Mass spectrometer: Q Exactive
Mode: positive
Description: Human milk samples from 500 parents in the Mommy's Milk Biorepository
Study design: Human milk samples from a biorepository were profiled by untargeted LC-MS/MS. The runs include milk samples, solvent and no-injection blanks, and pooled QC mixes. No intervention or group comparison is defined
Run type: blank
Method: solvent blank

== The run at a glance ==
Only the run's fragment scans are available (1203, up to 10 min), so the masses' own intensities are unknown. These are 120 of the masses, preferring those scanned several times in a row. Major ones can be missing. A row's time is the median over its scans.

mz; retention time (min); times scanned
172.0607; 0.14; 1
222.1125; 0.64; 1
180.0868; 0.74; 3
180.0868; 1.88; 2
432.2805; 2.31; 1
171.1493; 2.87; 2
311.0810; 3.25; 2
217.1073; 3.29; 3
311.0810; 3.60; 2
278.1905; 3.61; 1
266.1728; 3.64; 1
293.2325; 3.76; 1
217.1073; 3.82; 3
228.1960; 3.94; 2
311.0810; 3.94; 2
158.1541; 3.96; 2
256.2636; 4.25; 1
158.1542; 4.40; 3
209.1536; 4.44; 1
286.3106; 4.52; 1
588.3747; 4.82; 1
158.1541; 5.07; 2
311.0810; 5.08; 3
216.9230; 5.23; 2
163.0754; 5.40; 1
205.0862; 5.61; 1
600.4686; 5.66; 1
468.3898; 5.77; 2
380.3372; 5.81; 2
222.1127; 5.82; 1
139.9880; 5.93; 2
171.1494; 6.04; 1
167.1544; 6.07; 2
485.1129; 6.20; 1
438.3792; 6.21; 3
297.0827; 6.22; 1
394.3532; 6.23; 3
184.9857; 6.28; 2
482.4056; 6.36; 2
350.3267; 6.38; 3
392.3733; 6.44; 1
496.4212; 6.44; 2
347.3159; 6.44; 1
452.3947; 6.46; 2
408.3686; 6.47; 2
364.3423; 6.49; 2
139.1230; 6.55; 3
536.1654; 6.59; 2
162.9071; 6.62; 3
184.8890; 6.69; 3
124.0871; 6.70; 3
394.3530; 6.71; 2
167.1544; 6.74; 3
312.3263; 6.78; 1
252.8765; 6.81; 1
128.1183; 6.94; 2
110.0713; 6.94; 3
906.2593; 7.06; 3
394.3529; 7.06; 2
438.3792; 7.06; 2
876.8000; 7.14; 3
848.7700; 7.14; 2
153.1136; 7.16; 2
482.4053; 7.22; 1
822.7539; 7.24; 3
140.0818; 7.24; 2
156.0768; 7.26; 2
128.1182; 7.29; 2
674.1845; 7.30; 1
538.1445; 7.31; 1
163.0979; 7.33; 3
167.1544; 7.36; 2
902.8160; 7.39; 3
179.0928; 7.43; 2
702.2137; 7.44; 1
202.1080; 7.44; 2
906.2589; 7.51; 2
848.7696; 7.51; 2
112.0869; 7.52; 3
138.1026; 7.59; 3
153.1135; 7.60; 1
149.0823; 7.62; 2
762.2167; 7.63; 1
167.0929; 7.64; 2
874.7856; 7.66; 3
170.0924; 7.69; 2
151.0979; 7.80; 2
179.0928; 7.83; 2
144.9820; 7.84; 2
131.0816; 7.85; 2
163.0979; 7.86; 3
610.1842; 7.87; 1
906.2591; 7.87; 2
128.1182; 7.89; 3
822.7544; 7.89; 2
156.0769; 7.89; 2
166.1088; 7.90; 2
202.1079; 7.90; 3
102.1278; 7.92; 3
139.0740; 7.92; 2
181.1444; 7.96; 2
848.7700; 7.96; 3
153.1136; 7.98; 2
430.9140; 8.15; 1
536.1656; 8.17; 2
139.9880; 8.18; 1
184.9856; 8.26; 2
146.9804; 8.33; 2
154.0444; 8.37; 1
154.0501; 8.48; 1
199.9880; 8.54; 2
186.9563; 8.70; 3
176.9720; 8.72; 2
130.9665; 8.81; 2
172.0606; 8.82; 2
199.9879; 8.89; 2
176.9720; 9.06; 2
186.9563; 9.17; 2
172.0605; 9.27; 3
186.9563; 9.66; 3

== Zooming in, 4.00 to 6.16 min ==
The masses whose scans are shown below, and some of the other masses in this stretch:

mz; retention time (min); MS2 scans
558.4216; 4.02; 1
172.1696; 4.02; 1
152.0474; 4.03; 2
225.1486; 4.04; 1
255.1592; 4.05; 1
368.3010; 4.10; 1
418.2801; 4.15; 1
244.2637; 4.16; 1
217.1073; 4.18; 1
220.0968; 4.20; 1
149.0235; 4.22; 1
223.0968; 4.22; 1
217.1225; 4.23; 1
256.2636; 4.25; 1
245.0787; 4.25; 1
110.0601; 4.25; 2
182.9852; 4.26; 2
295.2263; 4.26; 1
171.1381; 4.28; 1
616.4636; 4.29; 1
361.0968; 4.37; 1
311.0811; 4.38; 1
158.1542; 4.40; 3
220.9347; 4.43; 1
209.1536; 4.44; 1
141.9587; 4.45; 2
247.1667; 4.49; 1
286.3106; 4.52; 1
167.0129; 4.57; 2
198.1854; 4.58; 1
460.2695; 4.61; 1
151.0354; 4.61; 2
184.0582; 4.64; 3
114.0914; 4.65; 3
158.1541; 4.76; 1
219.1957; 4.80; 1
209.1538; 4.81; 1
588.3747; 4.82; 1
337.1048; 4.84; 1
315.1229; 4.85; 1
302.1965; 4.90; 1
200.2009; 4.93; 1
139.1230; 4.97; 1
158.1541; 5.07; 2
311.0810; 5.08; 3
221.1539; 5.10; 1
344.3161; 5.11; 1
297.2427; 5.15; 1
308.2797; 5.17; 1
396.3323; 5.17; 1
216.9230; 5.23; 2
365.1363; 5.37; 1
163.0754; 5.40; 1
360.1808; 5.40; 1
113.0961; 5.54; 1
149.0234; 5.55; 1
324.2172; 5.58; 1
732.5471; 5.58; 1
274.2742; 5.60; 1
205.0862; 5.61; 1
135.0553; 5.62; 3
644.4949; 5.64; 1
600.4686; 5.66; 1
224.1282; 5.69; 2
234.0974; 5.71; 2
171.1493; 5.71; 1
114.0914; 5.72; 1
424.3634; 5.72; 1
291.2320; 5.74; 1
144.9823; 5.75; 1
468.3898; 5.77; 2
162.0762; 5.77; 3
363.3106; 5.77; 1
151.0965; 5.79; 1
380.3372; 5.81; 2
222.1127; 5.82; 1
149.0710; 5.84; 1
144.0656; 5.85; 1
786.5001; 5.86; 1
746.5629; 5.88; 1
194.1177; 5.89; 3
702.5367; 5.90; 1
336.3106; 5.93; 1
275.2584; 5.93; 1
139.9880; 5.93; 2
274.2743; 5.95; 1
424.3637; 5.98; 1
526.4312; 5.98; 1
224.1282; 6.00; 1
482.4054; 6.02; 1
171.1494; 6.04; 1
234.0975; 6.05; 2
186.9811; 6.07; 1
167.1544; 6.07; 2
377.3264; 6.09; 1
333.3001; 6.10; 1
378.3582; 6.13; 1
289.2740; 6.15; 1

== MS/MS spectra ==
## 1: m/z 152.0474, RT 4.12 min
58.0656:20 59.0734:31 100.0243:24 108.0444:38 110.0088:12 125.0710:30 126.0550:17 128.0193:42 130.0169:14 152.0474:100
Best ion formula, uncertain: C6H11KNO+. This ion alone may not settle the call. Much of the strong signal is not assigned to this ion.

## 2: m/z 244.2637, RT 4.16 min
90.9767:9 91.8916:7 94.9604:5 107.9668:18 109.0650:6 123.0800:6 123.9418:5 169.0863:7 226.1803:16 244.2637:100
The ion is C15H34NO+. A better scan would help confirm this.

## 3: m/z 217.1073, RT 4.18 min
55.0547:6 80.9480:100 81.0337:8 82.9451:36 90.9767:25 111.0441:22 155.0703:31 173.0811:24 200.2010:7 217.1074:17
Best ion formula, uncertain: C10H17O5+. This spectrum alone may not be enough to confirm it. Much of the strong signal is not assigned to this ion.

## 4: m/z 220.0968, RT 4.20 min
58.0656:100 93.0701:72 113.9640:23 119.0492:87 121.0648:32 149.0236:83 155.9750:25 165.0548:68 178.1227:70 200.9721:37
Best ion formula, uncertain: C12H14NO3+. This spectrum alone may not be enough to confirm it. Estimated probability 0.82.
Assigned peaks: 58.0656 C3H8N+ | 93.0701 C7H9+ | 119.0492 C8H7O+ | 121.0648 C8H9O+ loss of C4H5NO2 | 149.0236 C8H5O3+ loss of C4H9N | 165.0548 C9H9O3+ loss of C3H5N

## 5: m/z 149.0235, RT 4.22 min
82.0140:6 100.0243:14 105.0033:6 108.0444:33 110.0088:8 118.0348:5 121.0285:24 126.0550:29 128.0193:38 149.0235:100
Best ion formula, uncertain: C8H5O3+. This spectrum alone may not be enough to confirm it.

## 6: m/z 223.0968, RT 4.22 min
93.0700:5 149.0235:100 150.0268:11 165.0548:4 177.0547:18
Likely Diethyl phthalate, CCOC(=O)c1ccccc1C(=O)OCC or a close isomer (C12H14O4, [M+H]+). Estimated probability 0.81. Class: Benzene and substituted derivatives.
Chance of each structure for C12H14O4 [M+H]+: Diethyl phthalate, CCOC(=O)c1ccccc1C(=O)OCC, p=46% | none of these, p=54%
Assigned peaks: 93.0700 C7H9+ | 149.0235 C8H5O3+ loss of C4H10O | 165.0548 C9H9O3+ loss of C3H6O | 177.0547 C10H9O3+ loss of C2H6O

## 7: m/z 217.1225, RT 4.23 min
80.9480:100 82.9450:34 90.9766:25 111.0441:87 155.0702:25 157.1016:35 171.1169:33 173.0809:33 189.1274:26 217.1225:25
The ion is C14H17O2+. A better scan would help confirm this.

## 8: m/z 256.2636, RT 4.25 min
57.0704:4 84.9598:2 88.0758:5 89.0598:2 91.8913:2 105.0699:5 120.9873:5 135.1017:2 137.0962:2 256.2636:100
Ion C16H34NO+, likely [M+H]+ of C16H33NO; structure open.

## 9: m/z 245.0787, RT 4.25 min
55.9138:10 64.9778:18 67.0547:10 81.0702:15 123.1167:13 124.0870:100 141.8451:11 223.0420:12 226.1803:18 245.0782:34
Appears at about the same time as scan 6, and the two masses fit one molecule, C12H14O4, as [M+H]+ there and [M+Na]+ here. So this ion is probably C12H14NaO4+.

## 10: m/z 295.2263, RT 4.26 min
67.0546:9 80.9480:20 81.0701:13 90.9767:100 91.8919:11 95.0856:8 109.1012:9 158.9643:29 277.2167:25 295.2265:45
Ion C18H31O3+, likely [M+H]+ of C18H30O3; structure open. Much of the strong signal is not assigned to this ion.

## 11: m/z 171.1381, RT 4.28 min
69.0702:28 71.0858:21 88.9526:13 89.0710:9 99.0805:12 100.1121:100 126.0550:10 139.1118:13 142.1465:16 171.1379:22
Ion C10H19O2+, likely [M+H]+ of C10H18O2; structure open. Much of the strong signal is not assigned to this ion.

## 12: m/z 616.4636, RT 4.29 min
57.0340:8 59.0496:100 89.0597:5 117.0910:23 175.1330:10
[M+NH4]+ of C30H62O11, probably PPG (10), CC(O)COC(C)COC(C)COC(C)COC(C)COC(C)COC(C)COC(C)COC(C)COC(C)CO. Estimated probability 0.80. Class: Organooxygen compounds.
Chance of each structure for C30H62O11 [M+NH4]+: PPG (10), CC(O)COC(C)COC(C)COC(C)COC(C)COC(C)COC(C)COC(C)COC(C)COC(C)CO, p=80% | CC(O)COC(C)COC(C)COC(C)COC(C)COCC(C)OCC(C)OCC(C)OCC(C)OCC(C)O, p=6% | none of these, p=14%
Assigned peaks: 57.0340 C3H5O+ | 59.0496 C3H7O+ | 89.0597 C4H9O2+ | 117.0910 C6H13O2+ | 175.1330 C9H19O3+

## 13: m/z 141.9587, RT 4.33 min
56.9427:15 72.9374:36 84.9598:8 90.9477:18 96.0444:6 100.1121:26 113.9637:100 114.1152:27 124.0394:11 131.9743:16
Likely inorganic or metal-containing ion. Estimated probability 0.80.

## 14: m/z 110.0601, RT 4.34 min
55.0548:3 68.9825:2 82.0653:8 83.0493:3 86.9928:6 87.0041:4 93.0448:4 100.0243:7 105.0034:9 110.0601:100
Best ion formula, uncertain: C6H8NO+. A better scan would help confirm this.

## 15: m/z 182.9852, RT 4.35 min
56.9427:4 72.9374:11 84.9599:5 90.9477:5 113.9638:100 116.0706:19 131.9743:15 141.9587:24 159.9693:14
Likely inorganic or metal-containing ion. Estimated probability 0.80.

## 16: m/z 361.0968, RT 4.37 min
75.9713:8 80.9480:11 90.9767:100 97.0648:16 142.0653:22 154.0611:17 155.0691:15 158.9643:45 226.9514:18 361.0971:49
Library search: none. Formula: undetermined. By mass alone: 154.0611 C6H8N3O2+, 142.0653 C10H8N+, 97.0648 C6H9O+.

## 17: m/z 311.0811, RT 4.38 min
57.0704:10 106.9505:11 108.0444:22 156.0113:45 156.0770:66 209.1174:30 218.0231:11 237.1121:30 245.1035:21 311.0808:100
[M+H]+ of C12H14N4O4S; best candidate, uncertain: Sulfadimethoxine, COc1cc(NS(=O)(=O)c2ccc(N)cc2)nc(OC)n1. Estimated probability 0.67. Class: Benzene and substituted derivatives.
Chance of each structure for C12H14N4O4S [M+H]+: Sulfadimethoxine, COc1cc(NS(=O)(=O)c2ccc(N)cc2)nc(OC)n1, p=67% | sulphamoprine, COc1cc(OC)nc(NS(=O)(=O)c2ccc(N)cc2)n1, p=19% | Sulfadoxine, COc1ncnc(NS(=O)(=O)c2ccc(N)cc2)c1OC, p=5% | none of these, p=9%
Assigned peaks: 57.0704 C4H9+ | 108.0444 C6H6NO+ | 156.0113 C6H6NO2S+ | 156.0770 C6H10N3O2+ | 218.0231 C6H8N3O4S+ loss of C6H7N | 245.1035 C12H13N4O2+ loss of H2O2S | 311.0808 C12H15N4O4S+ precursor

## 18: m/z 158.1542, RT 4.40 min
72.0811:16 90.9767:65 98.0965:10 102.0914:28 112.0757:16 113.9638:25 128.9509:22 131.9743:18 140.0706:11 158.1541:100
Ion C9H20NO+, likely [M+H]+ of C9H19NO; structure open.

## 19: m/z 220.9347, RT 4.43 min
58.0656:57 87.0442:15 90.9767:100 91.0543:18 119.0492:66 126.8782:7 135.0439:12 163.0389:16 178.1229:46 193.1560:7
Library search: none. Formula: undetermined.

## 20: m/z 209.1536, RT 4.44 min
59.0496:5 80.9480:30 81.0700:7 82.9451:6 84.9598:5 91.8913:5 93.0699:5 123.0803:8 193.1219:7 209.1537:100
Ion C13H21O2+, likely [M+H]+ of C13H20O2; structure open.

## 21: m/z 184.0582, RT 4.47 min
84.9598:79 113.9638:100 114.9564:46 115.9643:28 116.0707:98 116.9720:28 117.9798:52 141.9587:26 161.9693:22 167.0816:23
Best ion formula, uncertain: C6H11NNaO4+. A better scan would help confirm this. Much of the strong signal is not assigned to this ion.

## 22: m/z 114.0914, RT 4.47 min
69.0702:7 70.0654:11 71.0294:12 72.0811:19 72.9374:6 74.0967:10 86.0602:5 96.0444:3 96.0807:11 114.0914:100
Ion C6H12NO+, likely [M+H]+ of C6H11NO; structure open. Estimated probability 0.86.
Chance of each structure for C6H11NO [M+H]+: 3-iminohexan-2-one, CCCC(=N)C(C)=O, p=8% | 2-Acetylpyrrolidine, CC(=O)C1CCCN1, p=5% | 5-iminohexan-2-one, CC(=N)CCC(C)=O, p=3% | none of these, p=84%
Assigned peaks: 69.0702 C5H9+ loss of CH3NO | 70.0654 C4H8N+ loss of C2H4O | 72.0811 C4H10N+ loss of C2H2O | 86.0602 C4H8NO+ loss of C2H4 | 96.0807 C6H10N+ loss of H2O | 114.0914 C6H12NO+ precursor

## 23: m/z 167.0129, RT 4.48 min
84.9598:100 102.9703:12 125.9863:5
Likely calcium adduct ion: CaC5H7N2O2+. Estimated probability 0.65.

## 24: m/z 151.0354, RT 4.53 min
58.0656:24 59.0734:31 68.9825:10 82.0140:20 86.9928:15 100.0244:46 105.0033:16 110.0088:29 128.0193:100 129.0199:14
Likely magnesium adduct ion: MgC5H7N2O2+. A better scan would help confirm this. Estimated probability 0.77.

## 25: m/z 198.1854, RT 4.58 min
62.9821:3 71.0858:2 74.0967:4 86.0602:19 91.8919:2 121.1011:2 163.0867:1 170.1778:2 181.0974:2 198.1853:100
Ion C12H24NO+, likely [M+H]+ of C12H23NO; structure open. Estimated probability 0.82.
Assigned peaks: 71.0858 C5H11+ | 74.0967 C4H12N+ | 86.0602 C4H8NO+ | 121.1011 C9H13+ | 198.1853 C12H24NO+ precursor

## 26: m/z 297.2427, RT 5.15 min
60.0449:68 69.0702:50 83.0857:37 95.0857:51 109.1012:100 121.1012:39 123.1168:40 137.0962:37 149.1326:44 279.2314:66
The ion is C18H33O3+. Estimated probability 1.00.
Assigned peaks: 69.0702 C5H9+ | 83.0857 C6H11+ | 95.0857 C7H11+ | 109.1012 C8H13+ | 121.1012 C9H13+ | 123.1168 C9H15+ | 137.0962 C9H13O+ | 149.1326 C11H17+ | 279.2314 C18H31O2+ loss of H2O

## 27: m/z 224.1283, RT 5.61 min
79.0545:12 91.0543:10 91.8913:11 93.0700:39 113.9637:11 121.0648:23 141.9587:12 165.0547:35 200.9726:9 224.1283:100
The ion is C12H18NO3+. Estimated probability 1.00.
Assigned peaks: 79.0545 C6H7+ | 91.0543 C7H7+ | 93.0700 C7H9+ | 121.0648 C8H9O+ | 165.0547 C9H9O3+ loss of C3H9N | 224.1283 C12H18NO3+ precursor

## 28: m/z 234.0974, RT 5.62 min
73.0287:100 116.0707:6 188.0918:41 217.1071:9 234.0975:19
The ion is C9H16NO6+. Estimated probability 0.99. Class: Carboxylic acids and derivatives.
Chance of each structure for C9H15NO6 [M+H]+: 2-[bis(2-formyloxyethyl)amino]ethyl formate, O=COCCN(CCOC=O)CCOC=O, p=42% | 3-[bis(2-formyloxyethyl)amino]propanoic acid, O=COCCN(CCOC=O)CCC(=O)O, p=5% | 3-[bis(2-carboxyethyl)amino]propanoic acid, O=C(O)CCN(CCC(=O)O)CCC(=O)O, p=4% | none of these, p=49%
Assigned peaks: 73.0287 C3H5O2+ | 116.0707 C5H10NO2+ | 188.0918 C8H14NO4+ loss of CH2O2 | 234.0975 C9H16NO6+ precursor

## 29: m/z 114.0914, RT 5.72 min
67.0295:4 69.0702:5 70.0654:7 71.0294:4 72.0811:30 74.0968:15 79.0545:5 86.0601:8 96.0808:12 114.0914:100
The ion is C6H12NO+. Estimated probability 1.00.
Assigned peaks: 69.0702 C5H9+ loss of CH3NO | 70.0654 C4H8N+ loss of C2H4O | 72.0811 C4H10N+ loss of C2H2O | 79.0545 C6H7+ loss of H2O + NH3 | 86.0601 C4H8NO+ loss of C2H4 | 96.0808 C6H10N+ loss of H2O | 114.0914 C6H12NO+ precursor

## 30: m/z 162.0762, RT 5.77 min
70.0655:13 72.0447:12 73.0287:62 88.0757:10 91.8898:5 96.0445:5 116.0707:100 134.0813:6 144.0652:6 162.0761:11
The ion is C6H12NO4+. Estimated probability 1.00. Class: Carboxylic acids and derivatives.
Assigned peaks: 70.0655 C4H8N+ loss of C2H4O4 | 72.0447 C3H6NO+ loss of C3H6O3 | 73.0287 C3H5O2+ loss of C3H7NO2 | 88.0757 C4H10NO+ loss of C2H2O3 | 96.0445 C5H6NO+ | 116.0707 C5H10NO2+ loss of CH2O2 | 134.0813 C5H12NO3+ loss of CO | 144.0652 C6H10NO3+ loss of H2O | 162.0761 C6H12NO4+ precursor

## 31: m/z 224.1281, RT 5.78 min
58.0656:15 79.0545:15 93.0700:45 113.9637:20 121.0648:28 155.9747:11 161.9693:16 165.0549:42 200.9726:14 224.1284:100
The ion is C12H18NO3+. Estimated probability 1.00.
Assigned peaks: 58.0656 C3H8N+ | 79.0545 C6H7+ | 93.0700 C7H9+ | 121.0648 C8H9O+ | 165.0549 C9H9O3+ loss of C3H9N | 224.1284 C12H18NO3+ precursor

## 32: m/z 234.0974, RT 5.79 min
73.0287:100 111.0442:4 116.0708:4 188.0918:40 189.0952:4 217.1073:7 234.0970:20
The ion is C9H16NO6+. Estimated probability 0.99. Class: Carboxylic acids and derivatives.
Chance of each structure for C9H15NO6 [M+H]+: 2-[bis(2-formyloxyethyl)amino]ethyl formate, O=COCCN(CCOC=O)CCOC=O, p=42% | 3-[bis(2-formyloxyethyl)amino]propanoic acid, O=COCCN(CCOC=O)CCC(=O)O, p=5% | 3-[bis(2-carboxyethyl)amino]propanoic acid, O=C(O)CCN(CCC(=O)O)CCC(=O)O, p=4% | none of these, p=49%
Assigned peaks: 73.0287 C3H5O2+ | 111.0442 C6H7O2+ | 116.0708 C5H10NO2+ | 188.0918 C8H14NO4+ loss of CH2O2 | 234.0970 C9H16NO6+ precursor

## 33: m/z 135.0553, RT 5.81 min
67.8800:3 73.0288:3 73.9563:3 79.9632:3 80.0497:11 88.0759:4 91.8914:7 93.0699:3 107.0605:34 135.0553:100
The ion is C7H7N2O+. Estimated probability 1.00.
Assigned peaks: 80.0497 C5H6N+ loss of C2HNO | 107.0605 C6H7N2+ loss of CO | 135.0553 C7H7N2O+ precursor

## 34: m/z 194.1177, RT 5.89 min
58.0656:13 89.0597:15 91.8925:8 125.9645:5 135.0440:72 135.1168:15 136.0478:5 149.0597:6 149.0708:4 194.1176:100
The ion is C11H16NO2+. Estimated probability 0.99.
Chance of each structure: (3-carboxyphenyl)methyl-trimethylazanium, C[N+](C)(C)Cc1cccc(C(=O)O)c1 as [M]+, p=22% | (4-carboxyphenyl)methyl-trimethylazanium, C[N+](C)(C)Cc1ccc(C(=O)O)cc1 as [M]+, p=17% | 1,3-Benzodioxolylbutanamine, CCC(N)Cc1ccc2c(c1)OCO2 as [M+H]+, p=11% | C[N+](C)(C)CC(=O)c1ccc(O)cc1 as [M]+ (in silico), p=3% | none of these, p=47%
Assigned peaks: 58.0656 C3H8N+ | 135.0440 C8H7O2+ loss of C3H9N | 135.1168 C10H15+ loss of CHNO2 | 149.0597 C9H9O2+ loss of C2H7N | 194.1176 C11H16NO2+ precursor

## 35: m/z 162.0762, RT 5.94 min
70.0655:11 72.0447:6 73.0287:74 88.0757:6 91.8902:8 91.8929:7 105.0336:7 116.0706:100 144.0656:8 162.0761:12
The ion is C6H12NO4+. Estimated probability 1.00.
Assigned peaks: 70.0655 C4H8N+ loss of C2H4O4 | 72.0447 C3H6NO+ loss of C3H6O3 | 73.0287 C3H5O2+ loss of C3H7NO2 | 88.0757 C4H10NO+ loss of C2H2O3 | 116.0706 C5H10NO2+ loss of CH2O2 | 144.0656 C6H10NO3+ loss of H2O | 162.0761 C6H12NO4+ precursor

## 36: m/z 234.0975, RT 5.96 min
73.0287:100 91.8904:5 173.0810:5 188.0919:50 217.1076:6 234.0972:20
Ion C9H16NO6+, likely [M+H]+ of C9H15NO6; structure open. Estimated probability 0.86. Class: Carboxylic acids and derivatives.
Chance of each structure for C9H15NO6 [M+H]+: 2-[bis(2-formyloxyethyl)amino]ethyl formate, O=COCCN(CCOC=O)CCOC=O, p=46% | 3-[bis(2-formyloxyethyl)amino]propanoic acid, O=COCCN(CCOC=O)CCC(=O)O, p=4% | none of these, p=50%
Assigned peaks: 73.0287 C3H5O2+ | 173.0810 C8H13O4+ loss of CH3NO2 | 188.0919 C8H14NO4+ loss of CH2O2 | 234.0972 C9H16NO6+ precursor

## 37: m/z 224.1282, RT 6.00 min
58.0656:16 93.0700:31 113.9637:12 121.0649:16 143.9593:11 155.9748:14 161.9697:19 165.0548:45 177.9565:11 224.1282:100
The ion is C12H18NO3+. Estimated probability 1.00.
Assigned peaks: 58.0656 C3H8N+ | 93.0700 C7H9+ | 121.0649 C8H9O+ | 165.0548 C9H9O3+ loss of C3H9N | 224.1282 C12H18NO3+ precursor

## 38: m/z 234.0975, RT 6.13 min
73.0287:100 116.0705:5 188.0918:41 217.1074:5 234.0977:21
The ion is C9H16NO6+. Estimated probability 0.99. Class: Carboxylic acids and derivatives.
Chance of each structure for C9H15NO6 [M+H]+: 2-[bis(2-formyloxyethyl)amino]ethyl formate, O=COCCN(CCOC=O)CCOC=O, p=42% | 3-[bis(2-formyloxyethyl)amino]propanoic acid, O=COCCN(CCOC=O)CCC(=O)O, p=5% | 3-[bis(2-carboxyethyl)amino]propanoic acid, O=C(O)CCN(CCC(=O)O)CCC(=O)O, p=4% | none of these, p=49%
Assigned peaks: 73.0287 C3H5O2+ | 116.0705 C5H10NO2+ | 188.0918 C8H14NO4+ loss of CH2O2 | 234.0977 C9H16NO6+ precursor

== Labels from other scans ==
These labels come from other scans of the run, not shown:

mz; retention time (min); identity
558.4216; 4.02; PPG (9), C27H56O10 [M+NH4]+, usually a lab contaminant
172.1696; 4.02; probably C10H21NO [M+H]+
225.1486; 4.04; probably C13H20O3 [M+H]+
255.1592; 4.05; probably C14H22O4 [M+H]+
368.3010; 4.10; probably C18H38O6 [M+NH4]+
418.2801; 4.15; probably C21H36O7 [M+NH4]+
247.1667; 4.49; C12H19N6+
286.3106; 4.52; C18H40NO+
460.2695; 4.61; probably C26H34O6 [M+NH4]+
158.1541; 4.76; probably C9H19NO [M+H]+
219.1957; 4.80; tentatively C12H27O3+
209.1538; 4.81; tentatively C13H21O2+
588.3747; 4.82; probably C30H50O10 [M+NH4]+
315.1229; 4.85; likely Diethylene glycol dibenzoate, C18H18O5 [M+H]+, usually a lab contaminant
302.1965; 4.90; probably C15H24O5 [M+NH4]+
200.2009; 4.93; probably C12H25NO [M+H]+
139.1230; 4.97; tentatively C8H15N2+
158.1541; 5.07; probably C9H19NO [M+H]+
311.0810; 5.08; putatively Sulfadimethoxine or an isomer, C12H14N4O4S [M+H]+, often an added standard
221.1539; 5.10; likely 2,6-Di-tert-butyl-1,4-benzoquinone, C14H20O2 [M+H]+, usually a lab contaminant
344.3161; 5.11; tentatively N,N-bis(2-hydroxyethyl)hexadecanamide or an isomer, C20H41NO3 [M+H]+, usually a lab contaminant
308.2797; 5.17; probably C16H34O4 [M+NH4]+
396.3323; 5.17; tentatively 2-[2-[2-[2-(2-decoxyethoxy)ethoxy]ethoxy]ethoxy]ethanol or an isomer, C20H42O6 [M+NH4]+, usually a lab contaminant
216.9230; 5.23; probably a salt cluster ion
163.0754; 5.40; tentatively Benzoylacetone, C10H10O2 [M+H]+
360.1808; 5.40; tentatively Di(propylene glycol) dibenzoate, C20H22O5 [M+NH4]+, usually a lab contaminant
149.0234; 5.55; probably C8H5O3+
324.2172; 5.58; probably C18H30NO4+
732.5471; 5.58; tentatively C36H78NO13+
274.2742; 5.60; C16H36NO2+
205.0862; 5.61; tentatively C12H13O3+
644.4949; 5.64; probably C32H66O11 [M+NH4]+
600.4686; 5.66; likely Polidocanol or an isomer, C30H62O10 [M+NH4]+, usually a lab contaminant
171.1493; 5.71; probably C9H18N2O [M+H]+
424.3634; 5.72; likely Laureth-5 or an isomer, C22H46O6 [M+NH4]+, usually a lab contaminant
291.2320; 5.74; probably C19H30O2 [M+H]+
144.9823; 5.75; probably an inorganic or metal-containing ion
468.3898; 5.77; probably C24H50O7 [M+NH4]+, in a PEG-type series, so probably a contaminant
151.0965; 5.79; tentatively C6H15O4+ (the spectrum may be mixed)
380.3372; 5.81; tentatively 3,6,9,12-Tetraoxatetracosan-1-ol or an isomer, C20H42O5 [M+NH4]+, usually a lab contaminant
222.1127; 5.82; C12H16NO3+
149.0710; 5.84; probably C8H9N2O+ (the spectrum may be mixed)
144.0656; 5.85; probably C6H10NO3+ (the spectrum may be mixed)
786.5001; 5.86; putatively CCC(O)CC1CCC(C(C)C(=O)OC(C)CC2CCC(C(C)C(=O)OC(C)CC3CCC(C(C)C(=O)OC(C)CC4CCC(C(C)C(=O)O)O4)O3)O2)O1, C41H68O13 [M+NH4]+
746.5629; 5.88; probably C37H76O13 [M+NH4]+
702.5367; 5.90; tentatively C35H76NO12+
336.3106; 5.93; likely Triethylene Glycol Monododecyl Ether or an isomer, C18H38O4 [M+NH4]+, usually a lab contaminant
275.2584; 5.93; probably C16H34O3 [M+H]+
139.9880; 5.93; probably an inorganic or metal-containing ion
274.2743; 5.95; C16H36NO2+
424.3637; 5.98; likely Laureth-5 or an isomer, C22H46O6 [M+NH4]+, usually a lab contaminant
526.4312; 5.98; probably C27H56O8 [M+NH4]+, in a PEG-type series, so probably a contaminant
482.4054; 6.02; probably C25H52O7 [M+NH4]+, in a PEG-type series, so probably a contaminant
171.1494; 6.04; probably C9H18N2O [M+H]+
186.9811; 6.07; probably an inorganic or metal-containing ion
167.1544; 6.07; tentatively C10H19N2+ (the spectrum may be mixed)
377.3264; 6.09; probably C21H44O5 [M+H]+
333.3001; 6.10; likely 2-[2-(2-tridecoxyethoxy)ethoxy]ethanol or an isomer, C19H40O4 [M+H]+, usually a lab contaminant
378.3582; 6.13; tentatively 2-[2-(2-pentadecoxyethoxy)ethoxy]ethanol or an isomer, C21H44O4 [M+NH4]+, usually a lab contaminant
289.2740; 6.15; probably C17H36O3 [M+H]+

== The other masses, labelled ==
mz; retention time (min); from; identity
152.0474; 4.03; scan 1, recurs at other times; tentatively C6H11KNO+ (the spectrum may be mixed) (perhaps background, or a peak's tail)
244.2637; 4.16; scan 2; probably C15H34NO+
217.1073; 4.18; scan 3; tentatively C10H17O5+ (the spectrum may be mixed)
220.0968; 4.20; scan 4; tentatively C12H14NO3+
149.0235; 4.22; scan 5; tentatively C8H5O3+
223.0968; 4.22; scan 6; likely Diethyl phthalate or an isomer, C12H14O4 [M+H]+, usually a lab contaminant
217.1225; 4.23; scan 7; probably C14H17O2+
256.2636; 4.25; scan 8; probably C16H33NO [M+H]+
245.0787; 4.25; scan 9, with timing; probably [M+Na]+ of the molecule that gives 223.0968 (likely Diethyl phthalate or an isomer), usually a lab contaminant
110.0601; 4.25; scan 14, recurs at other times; tentatively C6H8NO+ (perhaps background, or a peak's tail)
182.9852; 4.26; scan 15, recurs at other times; probably an inorganic or metal-containing ion (perhaps background, or a peak's tail)
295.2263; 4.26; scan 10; probably C18H30O3 [M+H]+ (the spectrum may be mixed)
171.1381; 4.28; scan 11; probably C10H18O2 [M+H]+ (the spectrum may be mixed)
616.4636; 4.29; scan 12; likely PPG (10), C30H62O11 [M+NH4]+, usually a lab contaminant
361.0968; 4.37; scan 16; unknown
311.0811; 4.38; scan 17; tentatively Sulfadimethoxine, C12H14N4O4S [M+H]+, often an added standard
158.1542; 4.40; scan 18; probably C9H19NO [M+H]+
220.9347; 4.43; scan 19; unknown
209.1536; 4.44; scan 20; probably C13H20O2 [M+H]+
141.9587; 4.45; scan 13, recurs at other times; probably an inorganic or metal-containing ion (perhaps background, or a peak's tail)
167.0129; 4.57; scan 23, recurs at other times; probably a calcium adduct ion (perhaps background, or a peak's tail)
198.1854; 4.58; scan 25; probably C12H23NO [M+H]+
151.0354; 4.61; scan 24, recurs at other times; probably a magnesium adduct ion (perhaps background, or a peak's tail)
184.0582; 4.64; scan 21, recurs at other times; tentatively C6H11NNaO4+ (the spectrum may be mixed) (perhaps background, or a peak's tail)
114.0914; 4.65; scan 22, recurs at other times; probably C6H11NO [M+H]+ (perhaps background, or a peak's tail)
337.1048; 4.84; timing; probably [M+Na]+ of the molecule that gives 315.1229 (likely Diethylene glycol dibenzoate), usually a lab contaminant
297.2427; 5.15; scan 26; C18H33O3+
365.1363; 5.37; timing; probably [M+Na]+ of the molecule that gives 360.1808 (tentatively Di(propylene glycol) dibenzoate), usually a lab contaminant
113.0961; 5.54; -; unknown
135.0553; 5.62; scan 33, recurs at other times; C7H7N2O+ (perhaps background, or a peak's tail)
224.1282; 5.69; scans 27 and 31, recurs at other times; C12H18NO3+ (perhaps background, or a peak's tail)
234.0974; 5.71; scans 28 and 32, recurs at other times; C9H16NO6+ (perhaps background, or a peak's tail)
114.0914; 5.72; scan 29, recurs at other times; C6H12NO+ (perhaps background, or a peak's tail)
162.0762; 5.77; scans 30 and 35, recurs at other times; C6H12NO4+ (perhaps background, or a peak's tail)
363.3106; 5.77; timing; probably [M+H]+ of the molecule that gives 380.3372 (tentatively 3,6,9,12-Tetraoxatetracosan-1-ol or an isomer), usually a lab contaminant
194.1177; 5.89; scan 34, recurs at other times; C11H16NO2+ (perhaps background, or a peak's tail)
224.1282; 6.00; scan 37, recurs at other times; C12H18NO3+ (perhaps background, or a peak's tail)
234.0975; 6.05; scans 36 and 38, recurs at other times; probably C9H15NO6 [M+H]+ (perhaps background, or a peak's tail)

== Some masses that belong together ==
- At 4.22 min, 2 masses probably come from one molecule, likely Diethyl phthalate or an isomer (C12H14O4), usually a lab contaminant: 223.0968 [M+H]+ and 245.0787 [M+Na]+.
- At 4.85 min, 2 masses probably come from one molecule, likely Diethylene glycol dibenzoate (C18H18O5), usually a lab contaminant: 315.1229 [M+H]+ and 337.1048 [M+Na]+.
- At 5.40 min, 2 masses probably come from one molecule, tentatively Di(propylene glycol) dibenzoate (C20H22O5), usually a lab contaminant: 360.1808 [M+NH4]+ and 365.1363 [M+Na]+.
- At 5.81 min, 2 masses probably come from one molecule, tentatively 3,6,9,12-Tetraoxatetracosan-1-ol or an isomer (C20H42O5), usually a lab contaminant: 380.3372 [M+NH4]+ and 363.3106 [M+H]+.